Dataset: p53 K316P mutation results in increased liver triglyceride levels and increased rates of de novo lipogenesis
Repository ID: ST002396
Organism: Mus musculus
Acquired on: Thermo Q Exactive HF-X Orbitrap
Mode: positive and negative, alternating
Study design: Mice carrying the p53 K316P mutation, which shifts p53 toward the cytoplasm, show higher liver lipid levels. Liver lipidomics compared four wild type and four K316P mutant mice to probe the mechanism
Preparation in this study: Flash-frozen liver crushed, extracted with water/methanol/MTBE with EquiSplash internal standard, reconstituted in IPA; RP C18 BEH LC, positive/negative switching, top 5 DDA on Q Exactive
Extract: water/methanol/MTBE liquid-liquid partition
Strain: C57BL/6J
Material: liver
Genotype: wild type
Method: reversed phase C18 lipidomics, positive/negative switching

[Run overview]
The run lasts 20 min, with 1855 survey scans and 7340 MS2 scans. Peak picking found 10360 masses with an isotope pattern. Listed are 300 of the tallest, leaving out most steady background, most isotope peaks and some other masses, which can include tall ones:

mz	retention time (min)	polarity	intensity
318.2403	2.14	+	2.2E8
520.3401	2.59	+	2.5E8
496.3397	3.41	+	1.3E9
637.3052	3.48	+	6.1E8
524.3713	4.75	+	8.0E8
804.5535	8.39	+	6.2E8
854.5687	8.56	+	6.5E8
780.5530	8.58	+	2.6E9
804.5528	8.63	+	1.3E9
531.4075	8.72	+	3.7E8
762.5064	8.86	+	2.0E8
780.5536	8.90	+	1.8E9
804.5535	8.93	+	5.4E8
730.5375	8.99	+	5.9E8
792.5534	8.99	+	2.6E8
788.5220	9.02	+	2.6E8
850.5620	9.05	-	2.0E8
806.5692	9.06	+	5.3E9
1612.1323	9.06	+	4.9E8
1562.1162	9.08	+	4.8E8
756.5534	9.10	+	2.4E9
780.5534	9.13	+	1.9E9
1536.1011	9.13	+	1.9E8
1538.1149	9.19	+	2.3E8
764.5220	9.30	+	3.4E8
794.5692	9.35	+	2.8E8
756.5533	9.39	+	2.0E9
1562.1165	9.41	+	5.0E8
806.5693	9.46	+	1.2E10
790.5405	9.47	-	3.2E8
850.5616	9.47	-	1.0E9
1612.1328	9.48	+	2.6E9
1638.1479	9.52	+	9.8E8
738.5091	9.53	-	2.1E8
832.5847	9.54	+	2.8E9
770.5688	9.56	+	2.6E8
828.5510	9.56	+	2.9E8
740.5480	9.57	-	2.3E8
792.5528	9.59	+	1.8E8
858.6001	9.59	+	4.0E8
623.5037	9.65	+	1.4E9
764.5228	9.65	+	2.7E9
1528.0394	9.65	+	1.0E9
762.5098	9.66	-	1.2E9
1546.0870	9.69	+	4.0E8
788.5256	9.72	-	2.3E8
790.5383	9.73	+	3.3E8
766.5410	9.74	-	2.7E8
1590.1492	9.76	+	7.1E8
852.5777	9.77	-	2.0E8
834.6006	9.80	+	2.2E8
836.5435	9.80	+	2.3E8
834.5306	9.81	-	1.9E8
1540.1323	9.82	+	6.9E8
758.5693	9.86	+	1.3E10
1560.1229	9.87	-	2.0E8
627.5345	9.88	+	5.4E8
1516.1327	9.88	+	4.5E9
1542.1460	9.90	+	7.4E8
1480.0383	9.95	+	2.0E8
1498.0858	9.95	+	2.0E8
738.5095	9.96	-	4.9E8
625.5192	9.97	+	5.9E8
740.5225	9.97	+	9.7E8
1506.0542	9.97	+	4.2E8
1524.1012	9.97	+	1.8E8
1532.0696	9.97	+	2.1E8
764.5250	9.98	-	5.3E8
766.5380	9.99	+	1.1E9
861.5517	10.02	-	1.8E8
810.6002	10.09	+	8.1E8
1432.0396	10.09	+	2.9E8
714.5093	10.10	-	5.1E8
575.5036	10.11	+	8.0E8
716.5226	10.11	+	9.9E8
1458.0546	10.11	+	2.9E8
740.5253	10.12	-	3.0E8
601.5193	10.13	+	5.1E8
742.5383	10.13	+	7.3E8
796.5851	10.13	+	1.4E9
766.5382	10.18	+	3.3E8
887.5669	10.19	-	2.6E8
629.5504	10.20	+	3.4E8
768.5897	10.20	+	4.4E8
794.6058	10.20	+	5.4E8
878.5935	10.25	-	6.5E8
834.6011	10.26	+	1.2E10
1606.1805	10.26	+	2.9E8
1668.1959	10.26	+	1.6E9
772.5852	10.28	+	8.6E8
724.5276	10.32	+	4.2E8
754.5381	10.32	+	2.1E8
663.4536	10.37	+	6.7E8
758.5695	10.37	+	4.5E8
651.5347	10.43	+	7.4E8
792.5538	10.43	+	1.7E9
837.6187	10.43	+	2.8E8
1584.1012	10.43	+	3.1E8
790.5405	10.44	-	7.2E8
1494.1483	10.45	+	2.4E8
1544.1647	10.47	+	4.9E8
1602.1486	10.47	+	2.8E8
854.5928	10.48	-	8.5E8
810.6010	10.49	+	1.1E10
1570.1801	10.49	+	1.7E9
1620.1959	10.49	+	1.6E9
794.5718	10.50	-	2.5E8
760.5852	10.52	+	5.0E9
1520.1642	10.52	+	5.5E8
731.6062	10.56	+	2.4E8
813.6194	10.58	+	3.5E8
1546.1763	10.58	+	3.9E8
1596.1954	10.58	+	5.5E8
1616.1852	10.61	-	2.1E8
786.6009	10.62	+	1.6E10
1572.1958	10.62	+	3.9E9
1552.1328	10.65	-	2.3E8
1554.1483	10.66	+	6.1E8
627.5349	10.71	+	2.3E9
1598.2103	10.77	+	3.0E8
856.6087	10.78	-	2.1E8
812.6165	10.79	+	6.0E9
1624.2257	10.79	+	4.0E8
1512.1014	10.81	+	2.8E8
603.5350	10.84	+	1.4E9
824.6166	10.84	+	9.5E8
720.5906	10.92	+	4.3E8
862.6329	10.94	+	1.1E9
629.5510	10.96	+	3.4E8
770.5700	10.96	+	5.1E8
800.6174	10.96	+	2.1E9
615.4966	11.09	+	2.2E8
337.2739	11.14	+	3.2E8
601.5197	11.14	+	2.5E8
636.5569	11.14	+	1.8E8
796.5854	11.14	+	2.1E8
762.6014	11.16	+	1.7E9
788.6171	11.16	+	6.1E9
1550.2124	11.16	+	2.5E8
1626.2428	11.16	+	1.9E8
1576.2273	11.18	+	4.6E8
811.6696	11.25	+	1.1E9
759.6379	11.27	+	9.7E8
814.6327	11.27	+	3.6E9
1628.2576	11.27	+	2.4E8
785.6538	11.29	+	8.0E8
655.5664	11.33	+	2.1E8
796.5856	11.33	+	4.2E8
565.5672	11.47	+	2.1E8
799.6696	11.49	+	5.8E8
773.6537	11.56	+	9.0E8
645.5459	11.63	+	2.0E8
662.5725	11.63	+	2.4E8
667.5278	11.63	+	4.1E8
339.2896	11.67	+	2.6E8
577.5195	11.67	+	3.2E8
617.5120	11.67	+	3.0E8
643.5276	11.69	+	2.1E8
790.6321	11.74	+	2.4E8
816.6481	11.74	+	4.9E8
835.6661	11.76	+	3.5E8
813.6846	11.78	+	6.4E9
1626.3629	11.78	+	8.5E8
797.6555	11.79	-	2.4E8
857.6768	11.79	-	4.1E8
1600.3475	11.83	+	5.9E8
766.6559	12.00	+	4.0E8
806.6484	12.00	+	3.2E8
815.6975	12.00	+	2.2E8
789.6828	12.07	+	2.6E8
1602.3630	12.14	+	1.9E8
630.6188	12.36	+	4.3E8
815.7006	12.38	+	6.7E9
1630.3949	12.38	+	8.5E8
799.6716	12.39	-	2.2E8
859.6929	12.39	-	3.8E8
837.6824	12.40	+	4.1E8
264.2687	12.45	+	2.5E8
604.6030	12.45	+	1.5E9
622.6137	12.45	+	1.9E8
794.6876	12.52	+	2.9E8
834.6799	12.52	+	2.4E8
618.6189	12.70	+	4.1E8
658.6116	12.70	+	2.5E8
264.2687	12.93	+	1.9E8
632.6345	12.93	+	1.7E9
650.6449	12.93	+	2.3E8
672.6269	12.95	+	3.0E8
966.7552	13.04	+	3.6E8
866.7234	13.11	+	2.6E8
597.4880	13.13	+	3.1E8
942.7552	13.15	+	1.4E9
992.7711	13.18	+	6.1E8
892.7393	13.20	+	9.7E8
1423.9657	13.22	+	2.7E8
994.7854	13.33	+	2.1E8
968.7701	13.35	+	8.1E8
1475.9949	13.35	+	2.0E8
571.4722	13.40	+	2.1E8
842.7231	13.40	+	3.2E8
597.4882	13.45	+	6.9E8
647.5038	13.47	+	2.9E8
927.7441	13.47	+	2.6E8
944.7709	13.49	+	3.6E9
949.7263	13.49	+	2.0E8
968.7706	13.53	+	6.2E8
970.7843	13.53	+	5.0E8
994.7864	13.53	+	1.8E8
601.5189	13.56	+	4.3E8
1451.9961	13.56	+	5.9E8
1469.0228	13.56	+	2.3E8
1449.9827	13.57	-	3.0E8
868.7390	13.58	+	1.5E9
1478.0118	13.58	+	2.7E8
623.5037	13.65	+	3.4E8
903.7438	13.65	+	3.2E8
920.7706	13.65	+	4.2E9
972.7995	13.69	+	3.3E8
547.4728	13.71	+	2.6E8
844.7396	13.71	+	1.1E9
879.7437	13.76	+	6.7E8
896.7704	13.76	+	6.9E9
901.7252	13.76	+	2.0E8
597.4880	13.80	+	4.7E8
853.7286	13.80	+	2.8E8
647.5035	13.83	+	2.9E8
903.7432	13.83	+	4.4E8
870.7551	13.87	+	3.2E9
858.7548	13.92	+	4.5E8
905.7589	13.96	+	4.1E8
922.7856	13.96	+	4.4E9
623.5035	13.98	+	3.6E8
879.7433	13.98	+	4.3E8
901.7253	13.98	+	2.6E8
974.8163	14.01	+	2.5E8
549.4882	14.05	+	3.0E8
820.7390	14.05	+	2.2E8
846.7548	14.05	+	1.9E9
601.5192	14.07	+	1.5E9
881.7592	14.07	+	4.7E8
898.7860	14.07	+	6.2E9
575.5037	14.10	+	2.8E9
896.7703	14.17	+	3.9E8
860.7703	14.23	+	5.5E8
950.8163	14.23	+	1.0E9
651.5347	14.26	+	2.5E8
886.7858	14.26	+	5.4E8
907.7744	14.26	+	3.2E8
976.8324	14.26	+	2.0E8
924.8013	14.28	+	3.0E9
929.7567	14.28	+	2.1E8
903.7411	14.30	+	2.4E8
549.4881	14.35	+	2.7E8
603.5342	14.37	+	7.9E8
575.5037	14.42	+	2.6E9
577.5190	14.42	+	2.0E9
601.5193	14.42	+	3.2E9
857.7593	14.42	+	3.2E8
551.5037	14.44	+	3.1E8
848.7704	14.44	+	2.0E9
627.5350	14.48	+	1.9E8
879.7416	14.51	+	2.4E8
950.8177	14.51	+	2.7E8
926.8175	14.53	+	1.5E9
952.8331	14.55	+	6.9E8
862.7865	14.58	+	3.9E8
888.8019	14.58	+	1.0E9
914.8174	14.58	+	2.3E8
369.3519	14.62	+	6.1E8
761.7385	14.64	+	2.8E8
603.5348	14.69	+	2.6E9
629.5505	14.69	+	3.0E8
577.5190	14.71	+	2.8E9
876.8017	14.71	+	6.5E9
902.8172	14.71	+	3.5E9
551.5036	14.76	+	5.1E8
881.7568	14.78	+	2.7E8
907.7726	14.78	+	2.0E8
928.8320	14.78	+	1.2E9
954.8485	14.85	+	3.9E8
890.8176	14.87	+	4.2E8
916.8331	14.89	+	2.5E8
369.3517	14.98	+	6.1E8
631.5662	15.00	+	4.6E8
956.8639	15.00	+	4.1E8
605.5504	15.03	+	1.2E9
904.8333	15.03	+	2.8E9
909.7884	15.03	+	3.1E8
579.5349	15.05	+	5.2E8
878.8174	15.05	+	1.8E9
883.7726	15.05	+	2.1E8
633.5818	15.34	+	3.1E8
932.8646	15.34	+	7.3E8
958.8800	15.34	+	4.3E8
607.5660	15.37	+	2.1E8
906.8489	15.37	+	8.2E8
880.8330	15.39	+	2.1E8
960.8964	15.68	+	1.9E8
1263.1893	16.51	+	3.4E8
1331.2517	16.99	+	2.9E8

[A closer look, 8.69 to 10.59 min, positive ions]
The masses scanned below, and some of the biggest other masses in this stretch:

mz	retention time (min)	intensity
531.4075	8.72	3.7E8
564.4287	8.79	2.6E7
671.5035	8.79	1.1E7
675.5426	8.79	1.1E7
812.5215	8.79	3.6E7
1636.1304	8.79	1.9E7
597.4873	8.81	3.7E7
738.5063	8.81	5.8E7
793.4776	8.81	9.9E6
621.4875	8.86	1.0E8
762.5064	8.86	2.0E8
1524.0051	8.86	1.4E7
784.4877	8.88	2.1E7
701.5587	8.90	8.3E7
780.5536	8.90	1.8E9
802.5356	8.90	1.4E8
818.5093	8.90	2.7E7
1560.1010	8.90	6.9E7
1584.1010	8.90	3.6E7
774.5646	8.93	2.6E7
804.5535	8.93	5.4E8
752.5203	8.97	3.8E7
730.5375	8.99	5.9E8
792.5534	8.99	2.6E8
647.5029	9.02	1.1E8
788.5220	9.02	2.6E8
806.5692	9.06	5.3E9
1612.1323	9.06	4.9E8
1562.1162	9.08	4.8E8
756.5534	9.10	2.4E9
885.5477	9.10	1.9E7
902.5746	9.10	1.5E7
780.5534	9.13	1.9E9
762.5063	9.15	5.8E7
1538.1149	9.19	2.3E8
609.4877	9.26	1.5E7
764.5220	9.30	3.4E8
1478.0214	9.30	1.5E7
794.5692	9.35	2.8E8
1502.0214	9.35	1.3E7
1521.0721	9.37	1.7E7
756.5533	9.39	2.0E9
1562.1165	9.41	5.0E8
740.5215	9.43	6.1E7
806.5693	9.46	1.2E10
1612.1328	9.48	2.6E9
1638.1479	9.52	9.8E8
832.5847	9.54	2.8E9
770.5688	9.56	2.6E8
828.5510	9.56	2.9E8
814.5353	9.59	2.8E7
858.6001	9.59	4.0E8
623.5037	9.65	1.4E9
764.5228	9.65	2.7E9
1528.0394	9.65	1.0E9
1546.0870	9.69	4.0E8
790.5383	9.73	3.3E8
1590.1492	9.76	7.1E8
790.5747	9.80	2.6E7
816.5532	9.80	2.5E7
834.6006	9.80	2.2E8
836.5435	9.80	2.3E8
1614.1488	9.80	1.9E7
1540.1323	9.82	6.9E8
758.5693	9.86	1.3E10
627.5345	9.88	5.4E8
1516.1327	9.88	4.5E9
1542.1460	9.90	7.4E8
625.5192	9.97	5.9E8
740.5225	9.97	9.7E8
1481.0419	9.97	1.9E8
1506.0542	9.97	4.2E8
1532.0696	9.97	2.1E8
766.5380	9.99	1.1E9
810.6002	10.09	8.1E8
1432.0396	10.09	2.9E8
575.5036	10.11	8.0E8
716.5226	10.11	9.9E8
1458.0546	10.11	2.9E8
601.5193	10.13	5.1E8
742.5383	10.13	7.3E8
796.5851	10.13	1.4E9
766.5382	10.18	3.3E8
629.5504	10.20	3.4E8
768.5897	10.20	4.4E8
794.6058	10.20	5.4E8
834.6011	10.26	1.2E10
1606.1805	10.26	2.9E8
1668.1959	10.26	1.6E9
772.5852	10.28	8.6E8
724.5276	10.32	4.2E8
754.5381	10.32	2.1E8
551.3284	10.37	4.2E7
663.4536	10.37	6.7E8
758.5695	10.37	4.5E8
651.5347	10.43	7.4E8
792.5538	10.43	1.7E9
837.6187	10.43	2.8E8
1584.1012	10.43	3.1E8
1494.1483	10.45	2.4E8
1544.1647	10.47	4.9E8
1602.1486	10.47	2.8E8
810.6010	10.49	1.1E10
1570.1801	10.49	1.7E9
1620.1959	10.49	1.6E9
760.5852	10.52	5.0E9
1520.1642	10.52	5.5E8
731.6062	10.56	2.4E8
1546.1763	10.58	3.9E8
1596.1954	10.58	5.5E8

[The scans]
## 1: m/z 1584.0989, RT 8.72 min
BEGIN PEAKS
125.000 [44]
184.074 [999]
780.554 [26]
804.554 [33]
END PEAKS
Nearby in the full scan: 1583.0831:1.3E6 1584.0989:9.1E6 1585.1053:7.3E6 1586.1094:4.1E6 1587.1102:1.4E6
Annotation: Tentative composition C90H157N2O16P2+.
Peaks: 125.000 C2H6O4P+; 184.074 C5H15NO4P+

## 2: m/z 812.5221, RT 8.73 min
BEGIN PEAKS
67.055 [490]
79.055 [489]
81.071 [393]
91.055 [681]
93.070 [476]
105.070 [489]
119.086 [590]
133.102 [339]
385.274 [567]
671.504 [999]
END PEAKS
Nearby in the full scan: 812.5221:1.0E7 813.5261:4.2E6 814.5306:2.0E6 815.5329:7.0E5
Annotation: The ion is C47H75NO8P+. Likely class: Glycerophospholipids.
Peaks: 67.055 C5H7+; 79.055 C6H7+; 81.071 C6H9+; 91.055 C7H7+; 93.070 C7H9+; 105.070 C8H9+; 119.086 C9H11+; 133.102 C10H13+

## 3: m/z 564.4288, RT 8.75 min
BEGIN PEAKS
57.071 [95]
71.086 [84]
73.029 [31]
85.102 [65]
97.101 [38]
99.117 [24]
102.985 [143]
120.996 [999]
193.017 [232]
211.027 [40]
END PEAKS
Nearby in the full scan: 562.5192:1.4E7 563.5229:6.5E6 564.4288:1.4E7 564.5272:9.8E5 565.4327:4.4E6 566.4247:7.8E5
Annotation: C30H62NO6S+; most likely C30H58O6S as [M+NH4]+. No structure assigned.
Chance of each structure for C30H58O6S [M+NH4]+: 0.17 Propanoic acid, 3,3'-sulfonylbis-, didodecyl ester, CCCCCCCCCCCCOC(=O)CCS(=O)(=O)CCC(=O)OCCCCCCCCCCCC; 0.03 CCCCCCCCCCC(C)OC(=O)CCS(=O)(=O)CCC(=O)OC(C)CCCCCCCCCC (in silico); 0.80 none of these
Peaks: 57.071 C4H9+; 71.086 C5H11+; 85.102 C6H13+; 102.985 C3H3O2S+; 120.996 C3H5O3S+

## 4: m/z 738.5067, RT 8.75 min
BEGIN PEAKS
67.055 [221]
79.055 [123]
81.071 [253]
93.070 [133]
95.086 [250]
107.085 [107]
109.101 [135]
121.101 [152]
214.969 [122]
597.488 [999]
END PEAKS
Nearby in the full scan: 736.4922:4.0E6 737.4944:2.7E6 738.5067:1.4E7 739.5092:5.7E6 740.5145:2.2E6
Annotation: Fragments are those of a phosphatidylethanolamine. Mass fits PE 36:5, C41H72NO8P, as [M+H]+.
Peaks: 67.055 C5H7+; 79.055 C6H7+; 81.071 C6H9+; 93.070 C7H9+; 95.086 C7H11+; 107.085 C8H11+; 109.101 C8H13+; 121.101 C9H13+

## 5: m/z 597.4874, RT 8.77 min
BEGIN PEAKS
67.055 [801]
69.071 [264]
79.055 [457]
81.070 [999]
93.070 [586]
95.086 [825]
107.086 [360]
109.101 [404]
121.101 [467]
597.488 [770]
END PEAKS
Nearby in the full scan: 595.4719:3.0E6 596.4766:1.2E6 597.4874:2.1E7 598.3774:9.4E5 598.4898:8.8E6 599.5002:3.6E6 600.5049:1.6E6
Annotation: Tentative composition C39H65O4+.
Peaks: 67.055 C5H7+; 69.071 C5H9+; 79.055 C6H7+; 81.070 C6H9+; 93.070 C7H9+; 95.086 C7H11+; 107.086 C8H11+; 109.101 C8H13+; 121.101 C9H13+; 597.488 C39H65O4+ precursor

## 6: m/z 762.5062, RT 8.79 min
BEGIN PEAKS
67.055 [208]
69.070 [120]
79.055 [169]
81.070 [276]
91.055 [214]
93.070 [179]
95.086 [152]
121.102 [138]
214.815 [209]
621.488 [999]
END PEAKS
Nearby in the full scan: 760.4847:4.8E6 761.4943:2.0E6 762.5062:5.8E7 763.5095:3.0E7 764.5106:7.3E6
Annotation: Lipid: PE 38:7 (C43H72NO8P, [M+H]+).
Peaks: 67.055 C5H7+; 69.070 C5H9+; 79.055 C6H7+; 81.070 C6H9+; 91.055 C7H7+; 93.070 C7H9+; 95.086 C7H11+; 121.102 C9H13+

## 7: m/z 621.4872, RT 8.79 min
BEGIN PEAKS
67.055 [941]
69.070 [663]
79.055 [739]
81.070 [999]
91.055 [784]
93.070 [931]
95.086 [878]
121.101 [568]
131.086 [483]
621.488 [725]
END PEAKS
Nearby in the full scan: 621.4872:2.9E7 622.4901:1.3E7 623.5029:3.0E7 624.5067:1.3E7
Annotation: Tentative composition C41H65O4+.
Peaks: 67.055 C5H7+; 69.070 C5H9+; 79.055 C6H7+; 81.070 C6H9+; 91.055 C7H7+; 93.070 C7H9+; 95.086 C7H11+; 121.101 C9H13+; 131.086 C10H11+; 621.488 C41H65O4+ precursor

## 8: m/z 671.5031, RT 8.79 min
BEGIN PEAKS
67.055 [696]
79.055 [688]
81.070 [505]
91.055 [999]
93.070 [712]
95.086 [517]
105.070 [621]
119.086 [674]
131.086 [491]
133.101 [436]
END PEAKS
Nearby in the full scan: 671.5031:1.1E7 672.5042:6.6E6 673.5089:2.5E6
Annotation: Tentative composition C45H67O4+.
Peaks: 67.055 C5H7+; 79.055 C6H7+; 81.070 C6H9+; 91.055 C7H7+; 93.070 C7H9+; 95.086 C7H11+; 105.070 C8H9+; 119.086 C9H11+; 131.086 C10H11+; 133.101 C10H13+

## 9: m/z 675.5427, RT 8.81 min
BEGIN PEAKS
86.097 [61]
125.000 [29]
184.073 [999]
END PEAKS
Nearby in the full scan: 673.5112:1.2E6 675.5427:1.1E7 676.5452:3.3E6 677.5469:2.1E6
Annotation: sphingomyelin; SM 32:1;O2; C37H75N2O6P; [M+H]+. Sum composition; the individual chains are not resolved.
Peaks: 86.097 C5H12N+; 184.073 C5H15NO4P+

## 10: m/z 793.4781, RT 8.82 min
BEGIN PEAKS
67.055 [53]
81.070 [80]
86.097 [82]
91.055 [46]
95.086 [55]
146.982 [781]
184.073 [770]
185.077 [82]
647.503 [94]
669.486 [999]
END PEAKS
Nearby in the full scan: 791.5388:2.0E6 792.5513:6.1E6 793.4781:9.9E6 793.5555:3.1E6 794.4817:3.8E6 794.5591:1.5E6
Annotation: Small ions: 95.086 C7H11+, 86.097 C5H12N+, 81.070 C6H9+, 67.055 C5H7+.

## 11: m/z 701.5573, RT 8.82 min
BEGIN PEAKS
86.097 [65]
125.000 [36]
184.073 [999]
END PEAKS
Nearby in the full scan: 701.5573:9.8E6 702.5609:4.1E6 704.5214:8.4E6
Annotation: sphingomyelin; SM 34:2;O2; C39H77N2O6P; [M+H]+.
Peaks: 86.097 C5H12N+; 184.073 C5H15NO4P+

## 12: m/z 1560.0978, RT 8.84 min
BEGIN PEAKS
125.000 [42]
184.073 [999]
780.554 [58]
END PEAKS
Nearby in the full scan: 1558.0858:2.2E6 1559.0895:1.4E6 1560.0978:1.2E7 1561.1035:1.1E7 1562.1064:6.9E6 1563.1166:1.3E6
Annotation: Likely the lipid PC 36:5 (C44H78NO8P, [2M+H]+). This ion alone may not settle the call.
Peaks: 125.000 C2H6O4P+; 184.073 C5H15NO4P+

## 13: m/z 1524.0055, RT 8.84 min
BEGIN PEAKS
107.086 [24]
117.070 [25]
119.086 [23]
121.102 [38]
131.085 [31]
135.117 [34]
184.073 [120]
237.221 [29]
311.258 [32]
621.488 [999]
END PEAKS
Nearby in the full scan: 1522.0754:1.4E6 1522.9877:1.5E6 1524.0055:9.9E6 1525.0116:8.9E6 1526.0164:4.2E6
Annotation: Comes out with scan 6, and together they fit one molecule, C43H72NO8P, as [M+H]+ there and [2M+H]+ here. The ion is then C86H145N2O16P2+.

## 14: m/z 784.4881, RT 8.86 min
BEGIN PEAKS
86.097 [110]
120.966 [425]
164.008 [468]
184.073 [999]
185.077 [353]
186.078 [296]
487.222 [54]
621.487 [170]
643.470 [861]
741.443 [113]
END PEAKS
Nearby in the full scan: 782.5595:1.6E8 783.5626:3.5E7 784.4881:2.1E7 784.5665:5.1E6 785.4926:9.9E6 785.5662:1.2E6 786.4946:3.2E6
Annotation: Comes out with scan 6, and together they fit one molecule, C43H72NO8P, as [M+H]+ there and [M+Na]+ here. The ion is then C43H72NNaO8P+.

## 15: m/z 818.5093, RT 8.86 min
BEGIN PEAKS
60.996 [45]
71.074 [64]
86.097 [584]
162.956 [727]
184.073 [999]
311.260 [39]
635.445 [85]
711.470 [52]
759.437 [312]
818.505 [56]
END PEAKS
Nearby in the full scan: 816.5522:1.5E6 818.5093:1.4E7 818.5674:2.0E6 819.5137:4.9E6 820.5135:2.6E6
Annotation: Comes out with scan 12, and together they fit one molecule, C44H78NO8P, as [2M+H]+ there and [M+K]+ here. Likely the lipid PC 36:5 (C44H78NO8P, [M+K]+). This ion alone may not settle the call.
Peaks: 86.097 C5H12N+; 162.956 C2H5KO4P+; 759.437 C41H69KO8P+; 818.505 C44H78KNO8P+ precursor

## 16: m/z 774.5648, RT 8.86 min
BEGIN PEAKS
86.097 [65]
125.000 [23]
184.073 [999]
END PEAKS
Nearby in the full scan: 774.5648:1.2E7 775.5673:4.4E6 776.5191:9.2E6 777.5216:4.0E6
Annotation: The ion is C42H81NO9P+. Likely class: Glycerophospholipids.
Peaks: 86.097 C5H12N+; 184.073 C5H15NO4P+

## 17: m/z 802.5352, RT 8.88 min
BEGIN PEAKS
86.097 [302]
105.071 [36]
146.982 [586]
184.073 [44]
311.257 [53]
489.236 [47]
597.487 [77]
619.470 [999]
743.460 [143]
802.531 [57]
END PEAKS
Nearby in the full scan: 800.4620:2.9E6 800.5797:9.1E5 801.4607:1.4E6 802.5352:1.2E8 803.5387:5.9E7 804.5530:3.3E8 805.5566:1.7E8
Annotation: C44H78NNaO8P+; most likely C44H78NO8P as [M+Na]+. No structure assigned. Likely class: Glycerophospholipids.
Peaks: 86.097 C5H12N+; 146.982 C2H5NaO4P+; 311.257 C17H36NaO3+; 802.531 C44H78NNaO8P+ precursor

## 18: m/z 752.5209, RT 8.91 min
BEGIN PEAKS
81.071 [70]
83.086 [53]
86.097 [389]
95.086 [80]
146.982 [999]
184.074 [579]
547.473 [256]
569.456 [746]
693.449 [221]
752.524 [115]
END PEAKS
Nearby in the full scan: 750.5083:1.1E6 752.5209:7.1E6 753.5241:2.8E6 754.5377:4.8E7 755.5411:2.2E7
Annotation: C40H76NNaO8P+; most likely C40H76NO8P as [M+Na]+. No structure assigned.
Peaks: 81.071 C6H9+; 83.086 C6H11+; 86.097 C5H12N+; 95.086 C7H11+; 146.982 C2H5NaO4P+; 693.449 C37H67NaO8P+; 752.524 C40H76NNaO8P+ precursor

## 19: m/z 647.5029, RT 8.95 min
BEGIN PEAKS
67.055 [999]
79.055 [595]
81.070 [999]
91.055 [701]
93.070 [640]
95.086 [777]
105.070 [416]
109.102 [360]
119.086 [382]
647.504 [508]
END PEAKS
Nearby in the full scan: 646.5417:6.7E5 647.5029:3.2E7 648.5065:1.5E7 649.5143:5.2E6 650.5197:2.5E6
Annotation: C43H67O4+; most likely C43H68O5 as [M+H-H2O]+. No structure assigned.
Peaks: 67.055 C5H7+; 79.055 C6H7+; 81.070 C6H9+; 91.055 C7H7+; 93.070 C7H9+; 95.086 C7H11+; 105.070 C8H9+; 109.102 C8H13+; 119.086 C9H11+; 647.504 C43H67O4+ precursor

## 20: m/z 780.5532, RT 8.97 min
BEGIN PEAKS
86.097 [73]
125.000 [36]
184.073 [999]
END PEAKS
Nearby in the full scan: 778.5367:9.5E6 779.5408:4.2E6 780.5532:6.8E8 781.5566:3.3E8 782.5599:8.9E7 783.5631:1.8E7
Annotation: Comes out with scan 12, and the two masses fit one molecule, C44H78NO8P, as [2M+H]+ there and [M+H]+ here. Fragments are those of a phosphatidylcholine. Mass fits PC 36:5, C44H78NO8P, as [M+H]+.
Peaks: 86.097 C5H12N+; 184.073 C5H15NO4P+

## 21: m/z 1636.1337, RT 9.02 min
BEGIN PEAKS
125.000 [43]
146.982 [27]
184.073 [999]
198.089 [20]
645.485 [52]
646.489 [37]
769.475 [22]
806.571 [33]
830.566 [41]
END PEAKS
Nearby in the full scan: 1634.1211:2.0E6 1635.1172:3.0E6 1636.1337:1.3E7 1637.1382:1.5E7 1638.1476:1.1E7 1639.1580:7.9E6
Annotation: Tentative composition C94H161N2O16P2+.
Peaks: 125.000 C2H6O4P+; 184.073 C5H15NO4P+

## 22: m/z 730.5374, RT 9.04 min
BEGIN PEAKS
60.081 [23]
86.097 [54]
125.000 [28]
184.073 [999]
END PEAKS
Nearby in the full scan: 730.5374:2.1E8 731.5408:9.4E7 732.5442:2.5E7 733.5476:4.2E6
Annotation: Appears at about the same time as scan 18, and together they fit one molecule, C40H76NO8P, as [M+Na]+ there and [M+H]+ here. phosphatidylcholine; PC 32:2; C40H76NO8P; [M+H]+.
Peaks: 86.097 C5H12N+; 184.073 C5H15NO4P+

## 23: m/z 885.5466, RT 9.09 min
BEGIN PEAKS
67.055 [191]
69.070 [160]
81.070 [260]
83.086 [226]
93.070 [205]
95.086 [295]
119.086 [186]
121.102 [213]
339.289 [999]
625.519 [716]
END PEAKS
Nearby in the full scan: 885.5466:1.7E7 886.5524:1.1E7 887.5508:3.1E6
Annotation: The ion is C47H82O13P+.
Peaks: 67.055 C5H7+; 69.070 C5H9+; 81.070 C6H9+; 83.086 C6H11+; 93.070 C7H9+; 95.086 C7H11+; 119.086 C9H11+; 121.102 C9H13+

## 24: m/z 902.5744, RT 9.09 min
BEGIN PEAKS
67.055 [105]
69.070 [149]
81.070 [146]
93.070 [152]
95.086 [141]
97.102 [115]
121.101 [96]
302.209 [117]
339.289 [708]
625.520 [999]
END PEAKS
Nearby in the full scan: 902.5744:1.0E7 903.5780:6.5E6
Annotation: Fragments are those of a phosphatidylinositol. Mass fits PI 38:5, C47H81O13P, as [M+NH4]+.
Peaks: 67.055 C5H7+; 69.070 C5H9+; 81.070 C6H9+; 93.070 C7H9+; 95.086 C7H11+; 97.102 C7H13+; 121.101 C9H13+

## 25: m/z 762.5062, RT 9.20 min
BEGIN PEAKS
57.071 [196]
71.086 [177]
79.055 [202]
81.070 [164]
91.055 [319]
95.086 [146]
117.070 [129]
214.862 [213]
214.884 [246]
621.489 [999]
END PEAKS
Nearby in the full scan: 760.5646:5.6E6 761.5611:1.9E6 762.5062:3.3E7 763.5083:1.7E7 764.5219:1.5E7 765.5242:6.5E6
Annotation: The ion is C43H73NO8P+. Likely class: Glycerophospholipids.
Peaks: 57.071 C4H9+; 71.086 C5H11+; 79.055 C6H7+; 81.070 C6H9+; 91.055 C7H7+; 95.086 C7H11+; 117.070 C9H9+

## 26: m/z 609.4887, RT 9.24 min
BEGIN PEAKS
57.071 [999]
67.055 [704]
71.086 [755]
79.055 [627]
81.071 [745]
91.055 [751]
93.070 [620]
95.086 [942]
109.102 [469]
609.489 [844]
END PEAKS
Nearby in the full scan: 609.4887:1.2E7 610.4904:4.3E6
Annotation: Tentative composition C40H65O4+.
Peaks: 57.071 C4H9+; 67.055 C5H7+; 71.086 C5H11+; 79.055 C6H7+; 81.071 C6H9+; 91.055 C7H7+; 93.070 C7H9+; 95.086 C7H11+; 109.102 C8H13+; 609.489 C40H65O4+ precursor

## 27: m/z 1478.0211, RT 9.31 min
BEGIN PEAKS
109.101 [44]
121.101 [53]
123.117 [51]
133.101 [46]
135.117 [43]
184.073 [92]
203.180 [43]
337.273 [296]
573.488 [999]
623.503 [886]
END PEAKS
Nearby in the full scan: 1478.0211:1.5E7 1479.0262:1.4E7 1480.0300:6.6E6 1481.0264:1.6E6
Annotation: Small ions: 123.117 C9H15+, 121.101 C9H13+.

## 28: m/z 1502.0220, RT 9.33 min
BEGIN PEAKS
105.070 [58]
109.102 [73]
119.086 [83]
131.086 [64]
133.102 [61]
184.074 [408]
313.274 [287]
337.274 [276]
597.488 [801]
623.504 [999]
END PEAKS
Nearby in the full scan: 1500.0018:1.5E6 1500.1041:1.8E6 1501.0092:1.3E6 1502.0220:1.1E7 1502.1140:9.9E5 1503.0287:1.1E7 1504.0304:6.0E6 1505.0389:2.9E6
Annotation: Tentative composition C82H148N2NaO16P2+. This ion alone may not settle the call. Some main peaks are unassigned, so the spectrum may be mixed.

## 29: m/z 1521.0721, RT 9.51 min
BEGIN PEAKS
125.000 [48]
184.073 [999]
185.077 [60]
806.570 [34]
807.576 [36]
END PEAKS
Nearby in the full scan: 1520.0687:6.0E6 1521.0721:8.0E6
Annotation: Tentative composition C84H152N3O16P2+.
Peaks: 125.000 C2H6O4P+; 184.073 C5H15NO4P+

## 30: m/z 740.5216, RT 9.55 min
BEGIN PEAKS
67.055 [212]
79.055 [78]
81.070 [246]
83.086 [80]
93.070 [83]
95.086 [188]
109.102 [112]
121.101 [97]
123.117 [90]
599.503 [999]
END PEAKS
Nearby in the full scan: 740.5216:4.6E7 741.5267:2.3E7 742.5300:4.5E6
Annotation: The ion is C41H75NO8P+.

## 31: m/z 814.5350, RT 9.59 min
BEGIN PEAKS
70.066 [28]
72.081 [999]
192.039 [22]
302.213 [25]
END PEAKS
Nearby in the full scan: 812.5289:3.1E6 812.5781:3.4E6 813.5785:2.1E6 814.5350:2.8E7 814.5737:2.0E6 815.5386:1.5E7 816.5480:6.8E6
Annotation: Tentative composition C45H78NNaO8P+.
Peaks: 72.081 C4H10N+

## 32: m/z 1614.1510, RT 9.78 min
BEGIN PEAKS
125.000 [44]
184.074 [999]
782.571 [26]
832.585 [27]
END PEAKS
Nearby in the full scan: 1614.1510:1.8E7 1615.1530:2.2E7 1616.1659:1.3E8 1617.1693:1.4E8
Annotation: Tentative composition C90H164N2NaO16P2+.

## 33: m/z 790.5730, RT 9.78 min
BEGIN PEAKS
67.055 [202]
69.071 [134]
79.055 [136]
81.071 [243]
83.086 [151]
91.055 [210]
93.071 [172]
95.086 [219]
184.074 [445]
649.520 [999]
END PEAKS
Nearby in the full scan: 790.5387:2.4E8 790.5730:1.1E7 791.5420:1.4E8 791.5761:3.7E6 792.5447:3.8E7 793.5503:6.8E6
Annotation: Small ions: 95.086 C7H11+, 93.071 C7H9+, 91.055 C7H7+, 83.086 C6H11+, 81.071 C6H9+, 79.055 C6H7+, 69.071 C5H9+, 67.055 C5H7+. The spectrum may be mixed.

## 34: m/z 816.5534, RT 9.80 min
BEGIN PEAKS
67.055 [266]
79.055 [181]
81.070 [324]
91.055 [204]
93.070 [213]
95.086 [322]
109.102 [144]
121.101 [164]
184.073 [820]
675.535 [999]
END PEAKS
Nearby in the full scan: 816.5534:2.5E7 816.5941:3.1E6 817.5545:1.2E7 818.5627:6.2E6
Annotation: The ion is C47H79NO8P+.
Peaks: 67.055 C5H7+; 79.055 C6H7+; 81.070 C6H9+; 91.055 C7H7+; 93.070 C7H9+; 95.086 C7H11+; 109.102 C8H13+; 121.101 C9H13+; 184.073 C5H15NO4P+

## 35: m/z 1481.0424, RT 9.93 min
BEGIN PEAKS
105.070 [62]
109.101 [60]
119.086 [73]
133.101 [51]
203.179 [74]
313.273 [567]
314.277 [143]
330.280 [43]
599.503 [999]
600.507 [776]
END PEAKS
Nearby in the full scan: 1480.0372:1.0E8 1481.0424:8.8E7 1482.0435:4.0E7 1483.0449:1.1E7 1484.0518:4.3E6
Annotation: Small ions: 133.101 C10H13+, 119.086 C9H11+, 109.101 C8H13+, 105.070 C8H9+.

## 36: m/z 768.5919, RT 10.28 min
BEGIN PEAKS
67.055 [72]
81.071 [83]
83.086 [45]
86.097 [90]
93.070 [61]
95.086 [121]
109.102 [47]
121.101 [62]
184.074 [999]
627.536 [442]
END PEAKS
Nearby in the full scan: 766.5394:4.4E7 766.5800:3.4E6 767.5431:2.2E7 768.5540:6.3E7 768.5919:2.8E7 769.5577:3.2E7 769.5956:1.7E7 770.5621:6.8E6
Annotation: Tentative composition C44H83NO7P+. The spectrum may be mixed.
Peaks: 67.055 C5H7+; 81.071 C6H9+; 83.086 C6H11+; 86.097 C5H12N+; 93.070 C7H9+; 95.086 C7H11+; 109.102 C8H13+; 121.101 C9H13+; 184.074 C5H15NO4P+; 627.536 C41H71O4+

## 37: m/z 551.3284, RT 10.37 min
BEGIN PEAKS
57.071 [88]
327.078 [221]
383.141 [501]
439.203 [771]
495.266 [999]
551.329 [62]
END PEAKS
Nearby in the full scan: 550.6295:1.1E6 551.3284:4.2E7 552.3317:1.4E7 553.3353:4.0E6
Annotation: Tentatively bis(2,4-ditert-butylphenyl) phenyl phosphate, CC(C)(C)c1ccc(OP(=O)(Oc2ccccc2)Oc2ccc(C(C)(C)C)cc2C(C)(C)C)c(C(C)(C)C)c1 (C34H47O4P, [M+H]+).
Chance of each structure for C34H47O4P [M+H]+: 0.55 bis(2,4-ditert-butylphenyl) phenyl phosphate, CC(C)(C)c1ccc(OP(=O)(Oc2ccccc2)Oc2ccc(C(C)(C)C)cc2C(C)(C)C)c(C(C)(C)C)c1; 0.45 none of these
Peaks: 57.071 C4H9+; 327.078 C18H16O4P+; 383.141 C22H24O4P+; 439.203 C26H32O4P+; 495.266 C30H40O4P+; 551.329 C34H48O4P+ precursor

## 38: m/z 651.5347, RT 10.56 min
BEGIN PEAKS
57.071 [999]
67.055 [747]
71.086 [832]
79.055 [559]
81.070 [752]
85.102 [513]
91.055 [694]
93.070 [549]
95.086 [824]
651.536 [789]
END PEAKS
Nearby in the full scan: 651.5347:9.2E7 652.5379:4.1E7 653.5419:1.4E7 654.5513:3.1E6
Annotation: Tentative composition C43H71O4+.
Peaks: 57.071 C4H9+; 67.055 C5H7+; 71.086 C5H11+; 79.055 C6H7+; 81.070 C6H9+; 85.102 C6H13+; 91.055 C7H7+; 93.070 C7H9+; 95.086 C7H11+; 651.536 C43H71O4+ precursor

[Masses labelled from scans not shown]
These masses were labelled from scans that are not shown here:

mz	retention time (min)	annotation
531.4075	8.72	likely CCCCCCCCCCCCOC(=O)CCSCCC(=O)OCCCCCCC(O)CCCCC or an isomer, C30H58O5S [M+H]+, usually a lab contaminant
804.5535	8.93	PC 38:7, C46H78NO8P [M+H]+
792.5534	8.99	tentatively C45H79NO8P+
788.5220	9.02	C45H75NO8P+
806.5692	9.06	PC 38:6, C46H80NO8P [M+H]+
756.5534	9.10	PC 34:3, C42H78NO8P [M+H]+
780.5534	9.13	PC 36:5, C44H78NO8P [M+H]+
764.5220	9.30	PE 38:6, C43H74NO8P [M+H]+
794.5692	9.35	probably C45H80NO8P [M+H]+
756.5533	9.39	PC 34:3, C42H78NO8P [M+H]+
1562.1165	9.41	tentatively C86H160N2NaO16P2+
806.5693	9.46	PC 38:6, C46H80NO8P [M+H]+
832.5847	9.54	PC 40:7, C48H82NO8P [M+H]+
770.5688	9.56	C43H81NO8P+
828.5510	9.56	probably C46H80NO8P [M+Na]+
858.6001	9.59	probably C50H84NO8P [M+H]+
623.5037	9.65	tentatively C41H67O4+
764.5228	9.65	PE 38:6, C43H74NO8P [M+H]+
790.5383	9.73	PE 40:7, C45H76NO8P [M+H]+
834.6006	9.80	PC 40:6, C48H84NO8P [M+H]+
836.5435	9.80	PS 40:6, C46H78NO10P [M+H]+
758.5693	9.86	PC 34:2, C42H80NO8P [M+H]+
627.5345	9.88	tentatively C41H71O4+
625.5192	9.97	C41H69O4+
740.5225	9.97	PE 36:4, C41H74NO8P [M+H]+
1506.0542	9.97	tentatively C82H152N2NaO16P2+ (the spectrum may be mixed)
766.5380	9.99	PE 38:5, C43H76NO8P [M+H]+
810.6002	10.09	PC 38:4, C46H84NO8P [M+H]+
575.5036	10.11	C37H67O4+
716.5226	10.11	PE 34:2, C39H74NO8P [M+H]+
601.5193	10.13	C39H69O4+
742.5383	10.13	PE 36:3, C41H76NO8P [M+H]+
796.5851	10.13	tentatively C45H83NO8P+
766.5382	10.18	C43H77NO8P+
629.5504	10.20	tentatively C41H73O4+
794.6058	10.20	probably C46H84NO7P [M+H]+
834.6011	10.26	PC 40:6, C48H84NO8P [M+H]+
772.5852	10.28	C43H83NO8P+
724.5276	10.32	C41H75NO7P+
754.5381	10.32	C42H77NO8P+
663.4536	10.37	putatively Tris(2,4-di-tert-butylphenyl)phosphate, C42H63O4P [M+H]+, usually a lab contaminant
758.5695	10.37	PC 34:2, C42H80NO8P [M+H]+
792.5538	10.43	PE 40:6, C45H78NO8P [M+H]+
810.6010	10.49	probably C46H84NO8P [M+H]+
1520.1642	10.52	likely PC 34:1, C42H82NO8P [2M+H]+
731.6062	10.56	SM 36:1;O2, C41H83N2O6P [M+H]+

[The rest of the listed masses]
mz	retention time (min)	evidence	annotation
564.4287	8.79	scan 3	probably C30H58O6S [M+NH4]+
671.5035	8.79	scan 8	tentatively C45H67O4+
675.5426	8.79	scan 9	SM 32:1;O2, C37H75N2O6P [M+H]+
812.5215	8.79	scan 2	C47H75NO8P+
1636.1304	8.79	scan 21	tentatively C94H161N2O16P2+
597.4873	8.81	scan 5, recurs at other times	tentatively C39H65O4+ (perhaps background, or a peak's tail)
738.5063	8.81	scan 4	PE 36:5, C41H72NO8P [M+H]+
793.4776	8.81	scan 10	unknown
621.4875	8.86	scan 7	tentatively C41H65O4+
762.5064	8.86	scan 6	PE 38:7, C43H72NO8P [M+H]+
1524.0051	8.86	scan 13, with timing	probably [2M+H]+ of the molecule that gives 762.5064 (PE 38:7)
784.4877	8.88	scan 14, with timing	probably [M+Na]+ of the molecule that gives 762.5064 (PE 38:7)
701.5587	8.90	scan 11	SM 34:2;O2, C39H77N2O6P [M+H]+
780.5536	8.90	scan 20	PC 36:5, C44H78NO8P [M+H]+
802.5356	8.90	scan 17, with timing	probably [M+Na]+ of the molecule that gives 780.5536 (PC 36:5)
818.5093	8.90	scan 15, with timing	probably [M+K]+ of the molecule that gives 780.5536 (PC 36:5)
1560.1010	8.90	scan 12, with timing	probably [2M+H]+ of the molecule that gives 780.5536 (PC 36:5)
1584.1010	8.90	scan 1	tentatively C90H157N2O16P2+
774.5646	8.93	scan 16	C42H81NO9P+
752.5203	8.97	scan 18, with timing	probably [M+Na]+ of the molecule that gives 730.5375 (PC 32:2)
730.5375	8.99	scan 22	PC 32:2, C40H76NO8P [M+H]+
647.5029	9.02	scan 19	probably C43H68O5 [M+H-H2O]+
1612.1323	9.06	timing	probably [2M+H]+ of the molecule that gives 806.5692 (PC 38:6)
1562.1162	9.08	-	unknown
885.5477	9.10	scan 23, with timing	probably [M+H]+ of the molecule that gives 902.5746 (PI 38:5)
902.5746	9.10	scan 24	PI 38:5, C47H81O13P [M+NH4]+
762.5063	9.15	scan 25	C43H73NO8P+
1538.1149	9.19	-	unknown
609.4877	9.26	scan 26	tentatively C40H65O4+
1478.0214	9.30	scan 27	unknown
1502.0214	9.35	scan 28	tentatively C82H148N2NaO16P2+ (the spectrum may be mixed)
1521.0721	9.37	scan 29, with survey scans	probably an isotope peak of 1520.0703, and not the ion that its scan alone suggests
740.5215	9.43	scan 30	probably C41H75NO8P+
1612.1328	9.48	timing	probably [2M+H]+ of the molecule that gives 806.5693 (PC 38:6)
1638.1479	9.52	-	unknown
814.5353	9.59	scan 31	tentatively C45H78NNaO8P+
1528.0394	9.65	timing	probably [2M+H]+ of the molecule that gives 764.5228 (PE 38:6)
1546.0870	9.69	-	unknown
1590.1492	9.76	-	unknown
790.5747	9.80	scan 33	unknown
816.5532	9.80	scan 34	C47H79NO8P+
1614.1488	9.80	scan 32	tentatively C90H164N2NaO16P2+
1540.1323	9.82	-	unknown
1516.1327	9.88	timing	probably [2M+H]+ of the molecule that gives 758.5693 (PC 34:2)
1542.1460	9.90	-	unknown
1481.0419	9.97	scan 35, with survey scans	probably an isotope peak of 1480.0383
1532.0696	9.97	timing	probably [2M+H]+ of the molecule that gives 766.5380 (PE 38:5)
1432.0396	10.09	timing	probably [2M+H]+ of the molecule that gives 716.5226 (PE 34:2)
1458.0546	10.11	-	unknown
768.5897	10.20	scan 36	tentatively C44H83NO7P+ (the spectrum may be mixed)
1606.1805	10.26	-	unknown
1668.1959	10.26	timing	probably [2M+H]+ of the molecule that gives 834.6011 (PC 40:6)
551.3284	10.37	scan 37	tentatively bis(2,4-ditert-butylphenyl) phenyl phosphate, C34H47O4P [M+H]+, usually a lab contaminant
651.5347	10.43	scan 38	tentatively C43H71O4+
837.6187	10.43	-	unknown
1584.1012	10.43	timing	probably [2M+H]+ of the molecule that gives 792.5538 (PE 40:6)
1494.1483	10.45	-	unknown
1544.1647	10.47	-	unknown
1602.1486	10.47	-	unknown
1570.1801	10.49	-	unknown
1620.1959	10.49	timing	probably [2M+H]+ of the molecule that gives 810.6010 (C46H84NO8P)
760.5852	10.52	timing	probably [M+H]+ of the molecule that gives 1520.1642 (likely PC 34:1)
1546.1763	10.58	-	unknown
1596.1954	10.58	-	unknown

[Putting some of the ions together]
- At 8.86 min, 3 masses probably come from one molecule, PE 38:7 (C43H72NO8P): 762.5064 [M+H]+, 784.4877 [M+Na]+ and 1524.0051 [2M+H]+.
- At 8.90 min, 4 masses probably come from one molecule, PC 36:5 (C44H78NO8P): 780.5536 [M+H]+, 802.5356 [M+Na]+, 818.5093 [M+K]+ and 1560.1010 [2M+H]+.
- At 8.99 min, 2 masses probably come from one molecule, PC 32:2 (C40H76NO8P): 730.5375 [M+H]+ and 752.5203 [M+Na]+.
- At 9.06 min, 2 masses probably come from one molecule, PC 38:6 (C46H80NO8P): 806.5692 [M+H]+ and 1612.1323 [2M+H]+.
- At 9.10 min, 2 masses probably come from one molecule, PI 38:5 (C47H81O13P): 902.5746 [M+NH4]+ and 885.5477 [M+H]+.
- At 9.46 min, 2 masses probably come from one molecule, PC 38:6 (C46H80NO8P): 806.5693 [M+H]+ and 1612.1328 [2M+H]+.
- At 9.65 min, 2 masses probably come from one molecule, PE 38:6 (C43H74NO8P): 764.5228 [M+H]+ and 1528.0394 [2M+H]+.
- At 9.86 min, 2 masses probably come from one molecule, PC 34:2 (C42H80NO8P): 758.5693 [M+H]+ and 1516.1327 [2M+H]+.
- At 9.99 min, 2 masses probably come from one molecule, PE 38:5 (C43H76NO8P): 766.5380 [M+H]+ and 1532.0696 [2M+H]+.
- At 10.11 min, 2 masses probably come from one molecule, PE 34:2 (C39H74NO8P): 716.5226 [M+H]+ and 1432.0396 [2M+H]+.
- At 10.26 min, 2 masses probably come from one molecule, PC 40:6 (C48H84NO8P): 834.6011 [M+H]+ and 1668.1959 [2M+H]+.
- At 10.43 min, 2 masses probably come from one molecule, PE 40:6 (C45H78NO8P): 792.5538 [M+H]+ and 1584.1012 [2M+H]+.
- At 10.49 min, 2 masses probably come from one molecule, C46H84NO8P: 810.6010 [M+H]+ and 1620.1959 [2M+H]+.
- At 10.52 min, 2 masses probably come from one molecule, likely PC 34:1 (C42H82NO8P): 1520.1642 [2M+H]+ and 760.5852 [M+H]+.